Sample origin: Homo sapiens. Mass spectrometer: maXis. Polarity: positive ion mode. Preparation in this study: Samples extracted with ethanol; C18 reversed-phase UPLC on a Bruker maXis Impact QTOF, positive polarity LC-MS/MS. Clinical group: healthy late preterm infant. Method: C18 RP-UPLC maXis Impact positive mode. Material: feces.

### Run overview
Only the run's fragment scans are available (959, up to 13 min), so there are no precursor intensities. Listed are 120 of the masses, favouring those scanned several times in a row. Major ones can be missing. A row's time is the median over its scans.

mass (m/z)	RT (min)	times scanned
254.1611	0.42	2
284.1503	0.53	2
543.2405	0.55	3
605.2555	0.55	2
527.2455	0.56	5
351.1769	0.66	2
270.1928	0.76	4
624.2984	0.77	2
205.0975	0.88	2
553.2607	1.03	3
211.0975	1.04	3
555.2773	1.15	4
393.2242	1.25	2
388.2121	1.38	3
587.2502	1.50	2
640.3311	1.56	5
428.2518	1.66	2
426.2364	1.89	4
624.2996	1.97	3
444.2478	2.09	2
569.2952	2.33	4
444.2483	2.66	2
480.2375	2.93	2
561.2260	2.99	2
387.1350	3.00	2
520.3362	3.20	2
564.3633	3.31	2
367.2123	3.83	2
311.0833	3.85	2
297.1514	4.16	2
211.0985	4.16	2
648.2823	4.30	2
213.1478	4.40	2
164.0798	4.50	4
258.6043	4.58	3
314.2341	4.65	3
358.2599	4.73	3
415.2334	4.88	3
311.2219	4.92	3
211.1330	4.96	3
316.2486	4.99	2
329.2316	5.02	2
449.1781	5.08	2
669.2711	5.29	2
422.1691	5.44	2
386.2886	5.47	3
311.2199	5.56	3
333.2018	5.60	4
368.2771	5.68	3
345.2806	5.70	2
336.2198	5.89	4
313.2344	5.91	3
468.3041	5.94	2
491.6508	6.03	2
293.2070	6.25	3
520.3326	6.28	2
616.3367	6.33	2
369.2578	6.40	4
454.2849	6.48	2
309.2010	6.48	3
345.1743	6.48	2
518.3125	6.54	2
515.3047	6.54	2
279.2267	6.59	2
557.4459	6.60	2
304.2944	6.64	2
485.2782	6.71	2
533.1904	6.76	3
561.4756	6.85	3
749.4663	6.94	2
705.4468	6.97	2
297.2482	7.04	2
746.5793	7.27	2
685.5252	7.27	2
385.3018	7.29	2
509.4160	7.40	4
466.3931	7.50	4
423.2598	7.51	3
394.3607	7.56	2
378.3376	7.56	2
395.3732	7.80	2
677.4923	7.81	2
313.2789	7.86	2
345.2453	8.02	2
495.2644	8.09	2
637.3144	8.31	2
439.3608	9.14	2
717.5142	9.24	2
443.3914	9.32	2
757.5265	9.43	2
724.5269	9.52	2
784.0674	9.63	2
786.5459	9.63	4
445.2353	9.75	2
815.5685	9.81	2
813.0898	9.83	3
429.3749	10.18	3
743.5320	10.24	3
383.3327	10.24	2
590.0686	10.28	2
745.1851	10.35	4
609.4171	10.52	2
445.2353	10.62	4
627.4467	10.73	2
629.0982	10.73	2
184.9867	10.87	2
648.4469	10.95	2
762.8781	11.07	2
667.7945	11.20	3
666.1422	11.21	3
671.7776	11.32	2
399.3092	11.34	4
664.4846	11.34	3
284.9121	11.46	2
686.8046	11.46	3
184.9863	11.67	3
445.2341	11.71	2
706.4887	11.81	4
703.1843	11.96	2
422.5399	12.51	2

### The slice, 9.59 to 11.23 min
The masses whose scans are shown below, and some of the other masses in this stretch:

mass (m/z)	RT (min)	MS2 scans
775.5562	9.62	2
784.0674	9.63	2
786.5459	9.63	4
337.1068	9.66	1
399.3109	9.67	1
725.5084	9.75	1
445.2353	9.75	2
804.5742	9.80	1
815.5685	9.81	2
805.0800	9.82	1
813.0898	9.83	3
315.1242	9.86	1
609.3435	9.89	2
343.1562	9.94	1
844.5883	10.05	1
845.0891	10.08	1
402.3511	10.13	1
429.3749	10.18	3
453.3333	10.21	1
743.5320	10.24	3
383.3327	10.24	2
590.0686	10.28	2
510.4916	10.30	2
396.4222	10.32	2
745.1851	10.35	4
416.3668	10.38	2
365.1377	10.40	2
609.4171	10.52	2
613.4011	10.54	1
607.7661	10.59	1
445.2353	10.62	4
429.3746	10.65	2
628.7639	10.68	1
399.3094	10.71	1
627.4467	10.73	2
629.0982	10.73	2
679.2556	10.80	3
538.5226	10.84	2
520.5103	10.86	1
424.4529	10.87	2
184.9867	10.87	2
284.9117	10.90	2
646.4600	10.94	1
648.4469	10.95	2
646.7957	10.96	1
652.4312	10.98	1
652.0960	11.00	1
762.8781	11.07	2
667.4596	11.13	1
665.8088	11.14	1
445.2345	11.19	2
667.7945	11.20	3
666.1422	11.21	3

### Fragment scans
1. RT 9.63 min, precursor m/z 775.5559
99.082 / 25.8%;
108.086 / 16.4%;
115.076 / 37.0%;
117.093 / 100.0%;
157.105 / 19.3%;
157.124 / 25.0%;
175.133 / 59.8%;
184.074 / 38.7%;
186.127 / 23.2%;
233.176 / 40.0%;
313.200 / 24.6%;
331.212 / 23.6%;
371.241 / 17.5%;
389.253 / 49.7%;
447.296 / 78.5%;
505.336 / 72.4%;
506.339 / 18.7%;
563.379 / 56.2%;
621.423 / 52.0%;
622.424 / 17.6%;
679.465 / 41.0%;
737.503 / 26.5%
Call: Small ions: 117.093 C6H13O2+. Formula: undetermined. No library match.

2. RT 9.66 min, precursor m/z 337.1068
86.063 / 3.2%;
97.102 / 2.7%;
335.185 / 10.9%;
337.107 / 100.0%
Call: Tentative composition C18H18NaO5+. A better scan would help confirm this.

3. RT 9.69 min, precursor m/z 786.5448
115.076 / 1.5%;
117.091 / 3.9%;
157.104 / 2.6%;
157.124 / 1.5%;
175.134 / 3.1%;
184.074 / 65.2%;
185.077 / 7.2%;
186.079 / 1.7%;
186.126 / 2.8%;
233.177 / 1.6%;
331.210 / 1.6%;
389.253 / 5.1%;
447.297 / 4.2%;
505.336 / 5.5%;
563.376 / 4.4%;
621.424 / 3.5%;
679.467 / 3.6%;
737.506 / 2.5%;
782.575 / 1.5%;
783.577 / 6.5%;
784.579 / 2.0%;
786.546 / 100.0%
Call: Tentative composition C44H78NNaO7P+. Another ion of the same compound would help confirm this.
Fragment ions: 117.091 = C6H13O2+; 175.134 = C9H19O3+; 186.126 = C11H17NNa+; 621.424 = C34H63NaO6P+; 786.546 = C44H78NNaO7P+ (precursor)

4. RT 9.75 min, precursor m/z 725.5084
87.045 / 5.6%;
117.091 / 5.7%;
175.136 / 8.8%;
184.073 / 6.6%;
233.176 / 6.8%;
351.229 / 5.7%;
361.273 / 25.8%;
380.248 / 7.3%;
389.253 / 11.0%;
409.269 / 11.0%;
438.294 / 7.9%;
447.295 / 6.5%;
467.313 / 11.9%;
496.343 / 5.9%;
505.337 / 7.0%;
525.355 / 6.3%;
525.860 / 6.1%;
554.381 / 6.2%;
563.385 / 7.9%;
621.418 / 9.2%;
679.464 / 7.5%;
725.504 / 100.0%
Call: Losses from the precursor: C2H6O to 679.464. Small ions: 87.045 C4H7O2+. Formula: undetermined. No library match.

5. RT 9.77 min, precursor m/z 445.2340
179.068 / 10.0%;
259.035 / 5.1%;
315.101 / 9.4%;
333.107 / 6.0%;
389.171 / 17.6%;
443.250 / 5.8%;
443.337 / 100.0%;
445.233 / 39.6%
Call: Tentative composition C20H39NaO7P+. Some main peaks are unassigned, so the spectrum may be mixed.

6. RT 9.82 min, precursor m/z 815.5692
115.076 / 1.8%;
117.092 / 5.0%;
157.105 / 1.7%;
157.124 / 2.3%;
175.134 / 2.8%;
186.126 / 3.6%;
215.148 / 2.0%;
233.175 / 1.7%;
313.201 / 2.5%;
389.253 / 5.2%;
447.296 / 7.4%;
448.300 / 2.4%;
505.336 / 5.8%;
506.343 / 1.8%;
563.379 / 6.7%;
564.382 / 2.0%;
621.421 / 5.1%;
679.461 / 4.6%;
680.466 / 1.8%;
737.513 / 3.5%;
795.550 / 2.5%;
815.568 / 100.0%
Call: Tentative composition C46H81NaO8P+. Another ion of the same compound would help confirm this.
Fragment ions: 115.076 = C6H11O2+; 117.092 = C6H13O2+; 157.124 = C9H17O2+; 175.134 = C9H19O3+; 233.175 = C12H25O4+; 737.513 = C40H75NaO8P+; 815.568 = C46H81NaO8P+ (precursor)

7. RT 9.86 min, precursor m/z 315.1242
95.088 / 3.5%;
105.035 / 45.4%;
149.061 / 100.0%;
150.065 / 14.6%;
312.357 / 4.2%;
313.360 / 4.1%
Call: [M+H]+ of C18H18O5; probably Diethylene glycol dibenzoate, O=C(OCCOCCOC(=O)c1ccccc1)c1ccccc1 or a near isomer.
Fragment ions: 105.035 = C7H5O+; 149.061 = C9H9O2+
Candidates for C18H18O5 [M+H]+, with the chance of each: Diethylene glycol dibenzoate, O=C(OCCOCCOC(=O)c1ccccc1)c1ccccc1 42%; other 58%

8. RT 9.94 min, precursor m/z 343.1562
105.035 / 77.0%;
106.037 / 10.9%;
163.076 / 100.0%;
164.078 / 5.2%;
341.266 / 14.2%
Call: [M+H]+ of C20H22O5; best candidate, uncertain: Di(propylene glycol) dibenzoate, CC(COCC(C)OC(=O)c1ccccc1)OC(=O)c1ccccc1. Likely class: Benzene and substituted derivatives.
Fragment ions: 105.035 = C7H5O+; 163.076 = C10H11O2+
Candidates for C20H22O5 [M+H]+, with the chance of each: Di(propylene glycol) dibenzoate, CC(COCC(C)OC(=O)c1ccccc1)OC(=O)c1ccccc1 61%; 2-(2-benzoyloxypropoxy)propyl benzoate, CC(COC(=O)c1ccccc1)OCC(C)OC(=O)c1ccccc1 11%; 3-(3-benzoyloxypropoxy)propyl benzoate, O=C(OCCCOCCCOC(=O)c1ccccc1)c1ccccc1 10%; 2-(1-benzoyloxypropan-2-yloxy)propyl benzoate, CC(COC(=O)c1ccccc1)OC(C)COC(=O)c1ccccc1 9%; other 9%

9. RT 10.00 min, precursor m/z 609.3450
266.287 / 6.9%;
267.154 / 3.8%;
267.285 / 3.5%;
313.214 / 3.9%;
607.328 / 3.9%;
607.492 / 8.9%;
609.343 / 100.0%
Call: Tentative composition C34H50NaO8+. A better scan would help confirm this.

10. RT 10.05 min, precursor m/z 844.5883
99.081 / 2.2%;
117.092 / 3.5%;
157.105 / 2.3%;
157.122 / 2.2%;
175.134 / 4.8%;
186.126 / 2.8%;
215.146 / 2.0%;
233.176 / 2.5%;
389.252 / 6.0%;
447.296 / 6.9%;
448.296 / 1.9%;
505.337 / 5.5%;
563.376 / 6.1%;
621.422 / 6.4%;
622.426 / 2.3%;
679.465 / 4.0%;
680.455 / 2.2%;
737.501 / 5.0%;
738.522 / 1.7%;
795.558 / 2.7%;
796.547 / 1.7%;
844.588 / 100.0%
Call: Formula: undetermined. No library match.

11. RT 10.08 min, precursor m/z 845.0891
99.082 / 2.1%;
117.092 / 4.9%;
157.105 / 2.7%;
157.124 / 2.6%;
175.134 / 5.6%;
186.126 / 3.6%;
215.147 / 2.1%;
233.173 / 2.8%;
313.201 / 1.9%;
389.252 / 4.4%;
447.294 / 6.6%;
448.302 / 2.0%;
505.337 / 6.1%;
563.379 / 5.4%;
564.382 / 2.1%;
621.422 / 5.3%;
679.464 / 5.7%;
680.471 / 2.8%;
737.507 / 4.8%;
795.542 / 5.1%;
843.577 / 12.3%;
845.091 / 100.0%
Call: Small ions: 99.082 C6H11O+. Formula: undetermined. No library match.

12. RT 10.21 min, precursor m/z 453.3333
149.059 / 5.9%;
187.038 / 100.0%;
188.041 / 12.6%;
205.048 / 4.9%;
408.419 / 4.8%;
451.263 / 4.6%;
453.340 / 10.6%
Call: Tentative composition C28H46NaO3+.
Fragment ions: 187.038 = C9H8NaO3+; 453.340 = C28H46NaO3+ (precursor)
Candidates for C28H46O3 [M+Na]+, with the chance of each: Cc1c(O)cc2c(c1C=O)OC(C)(CCCC(C)CCCC(C)CCCC(C)C)CC2 11%; Cc1cc(O)c(C=O)c2c1OC(C)(CCCC(C)CCCC(C)CCCC(C)C)CC2 10%; CC(=O)c1c(O)ccc2c1OC(C)(CCCC(C)CCCC(C)CCCC(C)C)CC2 6%; CC(=O)c1cc2c(cc1O)OC(C)(CCCC(C)CCCC(C)CCCC(C)C)CC2 4%; other 69%

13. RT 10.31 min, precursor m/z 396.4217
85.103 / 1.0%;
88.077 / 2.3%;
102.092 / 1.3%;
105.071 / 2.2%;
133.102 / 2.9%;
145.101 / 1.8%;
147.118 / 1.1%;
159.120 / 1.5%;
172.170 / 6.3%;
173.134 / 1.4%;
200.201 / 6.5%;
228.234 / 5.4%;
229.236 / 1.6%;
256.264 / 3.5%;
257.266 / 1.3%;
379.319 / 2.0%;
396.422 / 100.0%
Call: Ion C26H54NO+, likely [M+H]+ of C26H53NO; structure open.
Fragment ions: 85.103 = C6H13+; 88.077 = C4H10NO+; 102.092 = C5H12NO+; 172.170 = C10H22NO+; 200.201 = C12H26NO+; 228.234 = C14H30NO+; 256.264 = C16H34NO+; 396.422 = C26H54NO+ (precursor)
Candidates for C26H53NO [M+H]+, with the chance of each: N-hexadecyldecanamide, CCCCCCCCCCCCCCCCNC(=O)CCCCCCCCC 9%; N-tetradecyldodecanamide, CCCCCCCCCCCCCCNC(=O)CCCCCCCCCCC 7%; N-dodecyltetradecanamide, CCCCCCCCCCCCCC(=O)NCCCCCCCCCCCC 4%; N-decylhexadecanamide, CCCCCCCCCCCCCCCC(=O)NCCCCCCCCCC 4%; other 76%

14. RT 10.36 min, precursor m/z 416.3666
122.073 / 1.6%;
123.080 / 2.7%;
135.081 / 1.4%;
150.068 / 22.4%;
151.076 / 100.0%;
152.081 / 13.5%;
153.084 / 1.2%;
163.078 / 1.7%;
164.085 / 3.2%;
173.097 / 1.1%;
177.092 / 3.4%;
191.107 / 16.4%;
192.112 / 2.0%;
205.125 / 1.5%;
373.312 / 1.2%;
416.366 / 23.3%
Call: Tentative formulas, best first: C26H46N3O+, score 0.53. The first would be C26H45N3O as [M+H]+. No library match.

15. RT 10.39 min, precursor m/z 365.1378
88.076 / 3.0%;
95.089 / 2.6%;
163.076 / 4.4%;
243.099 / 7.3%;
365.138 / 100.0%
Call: Tentative composition C20H22NaO5+. A better scan would help confirm this.
Fragment ions: 163.076 = C10H11O2+; 243.099 = C13H16NaO3+; 365.138 = C20H22NaO5+ (precursor)

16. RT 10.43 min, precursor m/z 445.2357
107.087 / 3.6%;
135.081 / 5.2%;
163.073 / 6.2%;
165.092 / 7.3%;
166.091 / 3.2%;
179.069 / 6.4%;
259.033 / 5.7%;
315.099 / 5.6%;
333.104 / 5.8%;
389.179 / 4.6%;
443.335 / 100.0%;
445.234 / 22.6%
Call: Tentative composition C20H39NaO7P+. Some main peaks are unassigned, so the spectrum may be mixed.

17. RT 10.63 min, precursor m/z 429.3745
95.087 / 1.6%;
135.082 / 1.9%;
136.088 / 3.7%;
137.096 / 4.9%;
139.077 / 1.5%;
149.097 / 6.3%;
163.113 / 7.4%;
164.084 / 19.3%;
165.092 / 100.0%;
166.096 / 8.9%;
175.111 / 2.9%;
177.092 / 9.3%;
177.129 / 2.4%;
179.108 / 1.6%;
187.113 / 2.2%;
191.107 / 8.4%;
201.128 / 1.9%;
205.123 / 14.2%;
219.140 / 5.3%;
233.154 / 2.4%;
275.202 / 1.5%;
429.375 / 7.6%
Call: Ion C29H49O2+, likely [M+H]+ of C29H48O2; structure open. Likely class: Prenol lipids.
Fragment ions: 137.096 = C9H13O+; 149.097 = C10H13O+; 163.113 = C11H15O+; 165.092 = C10H13O2+; 177.092 = C11H13O2+; 191.107 = C12H15O2+; 205.123 = C13H17O2+; 219.140 = C14H19O2+; 429.375 = C29H49O2+ (precursor)

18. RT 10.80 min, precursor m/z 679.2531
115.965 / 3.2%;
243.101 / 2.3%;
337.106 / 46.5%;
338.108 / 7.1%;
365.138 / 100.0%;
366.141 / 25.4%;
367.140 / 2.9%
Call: Tentative formulas, best first: C33H44O13P+, score 0.16; C29H43O18+, score 0.10. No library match.

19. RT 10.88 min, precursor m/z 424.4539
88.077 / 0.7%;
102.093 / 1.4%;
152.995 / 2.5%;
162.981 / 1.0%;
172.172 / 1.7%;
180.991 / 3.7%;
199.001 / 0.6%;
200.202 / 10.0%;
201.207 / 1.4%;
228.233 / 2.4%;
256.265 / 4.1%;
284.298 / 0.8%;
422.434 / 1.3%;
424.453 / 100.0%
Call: Ion C28H58NO+, likely [M+H]+ of C28H57NO; structure open. Likely class: Fatty Acyls. A better scan would help confirm this.
Fragment ions: 88.077 = C4H10NO+; 102.093 = C5H12NO+; 172.172 = C10H22NO+; 200.202 = C12H26NO+; 228.233 = C14H30NO+; 256.265 = C16H34NO+; 284.298 = C18H38NO+; 424.453 = C28H58NO+ (precursor)
Candidates for C28H57NO [M+H]+, with the chance of each: N-hexadecyldodecanamide, CCCCCCCCCCCCCCCCNC(=O)CCCCCCCCCCC 41%; N-dodecylhexadecanamide, CCCCCCCCCCCCCCCC(=O)NCCCCCCCCCCCC 13%; N-octadecyldecanamide, CCCCCCCCCCCCCCCCCCNC(=O)CCCCCCCCC 7%; N-octylicosanamide, CCCCCCCCCCCCCCCCCCCC(=O)NCCCCCCCC 4%; N-tetradecyltetradecanamide, CCCCCCCCCCCCCCNC(=O)CCCCCCCCCCCCC 3%; other 32%

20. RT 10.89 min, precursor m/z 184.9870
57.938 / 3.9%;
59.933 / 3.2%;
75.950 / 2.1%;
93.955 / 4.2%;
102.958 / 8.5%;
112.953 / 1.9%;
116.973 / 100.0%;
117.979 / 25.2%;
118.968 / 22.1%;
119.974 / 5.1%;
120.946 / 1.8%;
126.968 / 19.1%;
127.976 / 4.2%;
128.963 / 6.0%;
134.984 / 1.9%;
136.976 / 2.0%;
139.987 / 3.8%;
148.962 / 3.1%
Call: Likely inorganic or metal-containing ion.

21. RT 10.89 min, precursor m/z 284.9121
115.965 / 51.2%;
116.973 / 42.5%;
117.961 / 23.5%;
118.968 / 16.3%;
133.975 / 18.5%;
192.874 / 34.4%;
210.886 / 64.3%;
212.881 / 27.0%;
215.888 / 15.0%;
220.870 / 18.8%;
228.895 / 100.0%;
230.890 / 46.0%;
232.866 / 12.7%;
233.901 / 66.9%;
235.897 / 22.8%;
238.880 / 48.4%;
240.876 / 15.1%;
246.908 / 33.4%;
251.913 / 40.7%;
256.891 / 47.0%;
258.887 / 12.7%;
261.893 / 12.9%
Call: Likely inorganic or metal-containing ion.

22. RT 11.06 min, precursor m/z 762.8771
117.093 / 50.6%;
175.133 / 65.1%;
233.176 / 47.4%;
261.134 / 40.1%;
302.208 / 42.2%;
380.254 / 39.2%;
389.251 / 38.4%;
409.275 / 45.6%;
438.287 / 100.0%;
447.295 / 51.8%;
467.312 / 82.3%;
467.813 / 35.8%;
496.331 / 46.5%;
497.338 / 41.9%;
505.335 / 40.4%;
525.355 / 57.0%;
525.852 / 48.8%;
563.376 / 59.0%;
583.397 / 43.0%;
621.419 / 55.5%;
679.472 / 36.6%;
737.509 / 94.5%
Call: Small ions: 117.093 C6H13O2+. Formula: undetermined. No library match.

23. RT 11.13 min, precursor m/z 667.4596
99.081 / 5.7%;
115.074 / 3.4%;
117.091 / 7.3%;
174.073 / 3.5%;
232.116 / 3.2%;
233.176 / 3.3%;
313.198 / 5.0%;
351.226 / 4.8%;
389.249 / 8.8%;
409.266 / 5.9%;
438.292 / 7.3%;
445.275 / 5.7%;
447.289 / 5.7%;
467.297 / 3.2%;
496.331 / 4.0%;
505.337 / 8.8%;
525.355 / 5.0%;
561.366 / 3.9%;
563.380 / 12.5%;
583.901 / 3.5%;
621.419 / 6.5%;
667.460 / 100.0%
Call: Losses from the precursor: C2H6O to 621.419. Formula: undetermined. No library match.

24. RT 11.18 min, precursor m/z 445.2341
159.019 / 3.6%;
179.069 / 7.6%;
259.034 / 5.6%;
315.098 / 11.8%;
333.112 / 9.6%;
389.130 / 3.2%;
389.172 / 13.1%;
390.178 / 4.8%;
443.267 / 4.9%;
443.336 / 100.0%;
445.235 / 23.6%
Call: Tentative composition C20H39NaO7P+. Some main peaks are unassigned, so the spectrum may be mixed.

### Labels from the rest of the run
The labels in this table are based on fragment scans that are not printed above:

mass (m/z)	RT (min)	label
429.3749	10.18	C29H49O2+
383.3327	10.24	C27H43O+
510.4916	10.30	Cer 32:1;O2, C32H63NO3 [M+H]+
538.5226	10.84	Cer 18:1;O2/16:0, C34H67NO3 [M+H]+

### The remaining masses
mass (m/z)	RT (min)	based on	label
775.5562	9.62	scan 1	no label
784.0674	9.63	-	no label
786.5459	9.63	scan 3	tentatively C44H78NNaO7P+
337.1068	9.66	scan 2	tentatively C18H18NaO5+
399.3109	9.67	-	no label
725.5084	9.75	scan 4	no label
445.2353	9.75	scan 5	tentatively C20H39NaO7P+ (the spectrum may be mixed)
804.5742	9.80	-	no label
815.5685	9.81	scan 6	tentatively C46H81NaO8P+
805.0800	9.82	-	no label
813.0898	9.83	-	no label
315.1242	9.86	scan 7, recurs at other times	likely Diethylene glycol dibenzoate or an isomer, C18H18O5 [M+H]+, usually a lab contaminant (perhaps background, or a peak's tail)
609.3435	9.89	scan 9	tentatively C34H50NaO8+
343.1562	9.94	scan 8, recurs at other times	tentatively Di(propylene glycol) dibenzoate, C20H22O5 [M+H]+, usually a lab contaminant (perhaps background, or a peak's tail)
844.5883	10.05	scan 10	no label
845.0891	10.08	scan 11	no label
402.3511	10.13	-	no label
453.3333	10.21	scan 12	tentatively C28H46NaO3+
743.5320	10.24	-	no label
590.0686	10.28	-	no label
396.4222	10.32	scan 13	probably C26H53NO [M+H]+
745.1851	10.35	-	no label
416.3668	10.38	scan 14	no label
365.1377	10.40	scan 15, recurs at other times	tentatively C20H22NaO5+ (perhaps background, or a peak's tail)
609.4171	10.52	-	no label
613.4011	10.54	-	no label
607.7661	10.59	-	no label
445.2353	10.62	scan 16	tentatively C20H39NaO7P+ (the spectrum may be mixed)
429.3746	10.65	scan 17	probably C29H48O2 [M+H]+
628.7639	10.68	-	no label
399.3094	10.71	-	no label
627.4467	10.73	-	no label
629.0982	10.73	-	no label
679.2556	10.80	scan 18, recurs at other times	no label (perhaps background, or a peak's tail)
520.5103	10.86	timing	probably [M+H-H2O]+ of the molecule that gives 538.5226 (Cer 18:1;O2/16:0)
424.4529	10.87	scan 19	probably C28H57NO [M+H]+
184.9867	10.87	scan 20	probably an inorganic or metal-containing ion
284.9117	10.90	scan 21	probably an inorganic or metal-containing ion
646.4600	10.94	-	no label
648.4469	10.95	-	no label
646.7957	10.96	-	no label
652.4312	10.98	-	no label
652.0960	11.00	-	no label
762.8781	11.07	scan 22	no label
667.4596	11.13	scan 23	no label
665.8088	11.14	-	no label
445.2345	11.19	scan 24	tentatively C20H39NaO7P+ (the spectrum may be mixed)
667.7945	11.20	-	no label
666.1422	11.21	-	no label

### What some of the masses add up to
- At 10.84 min, 2 masses probably come from one molecule, Cer 18:1;O2/16:0 (C34H67NO3): 538.5226 [M+H]+ and 520.5103 [M+H-H2O]+.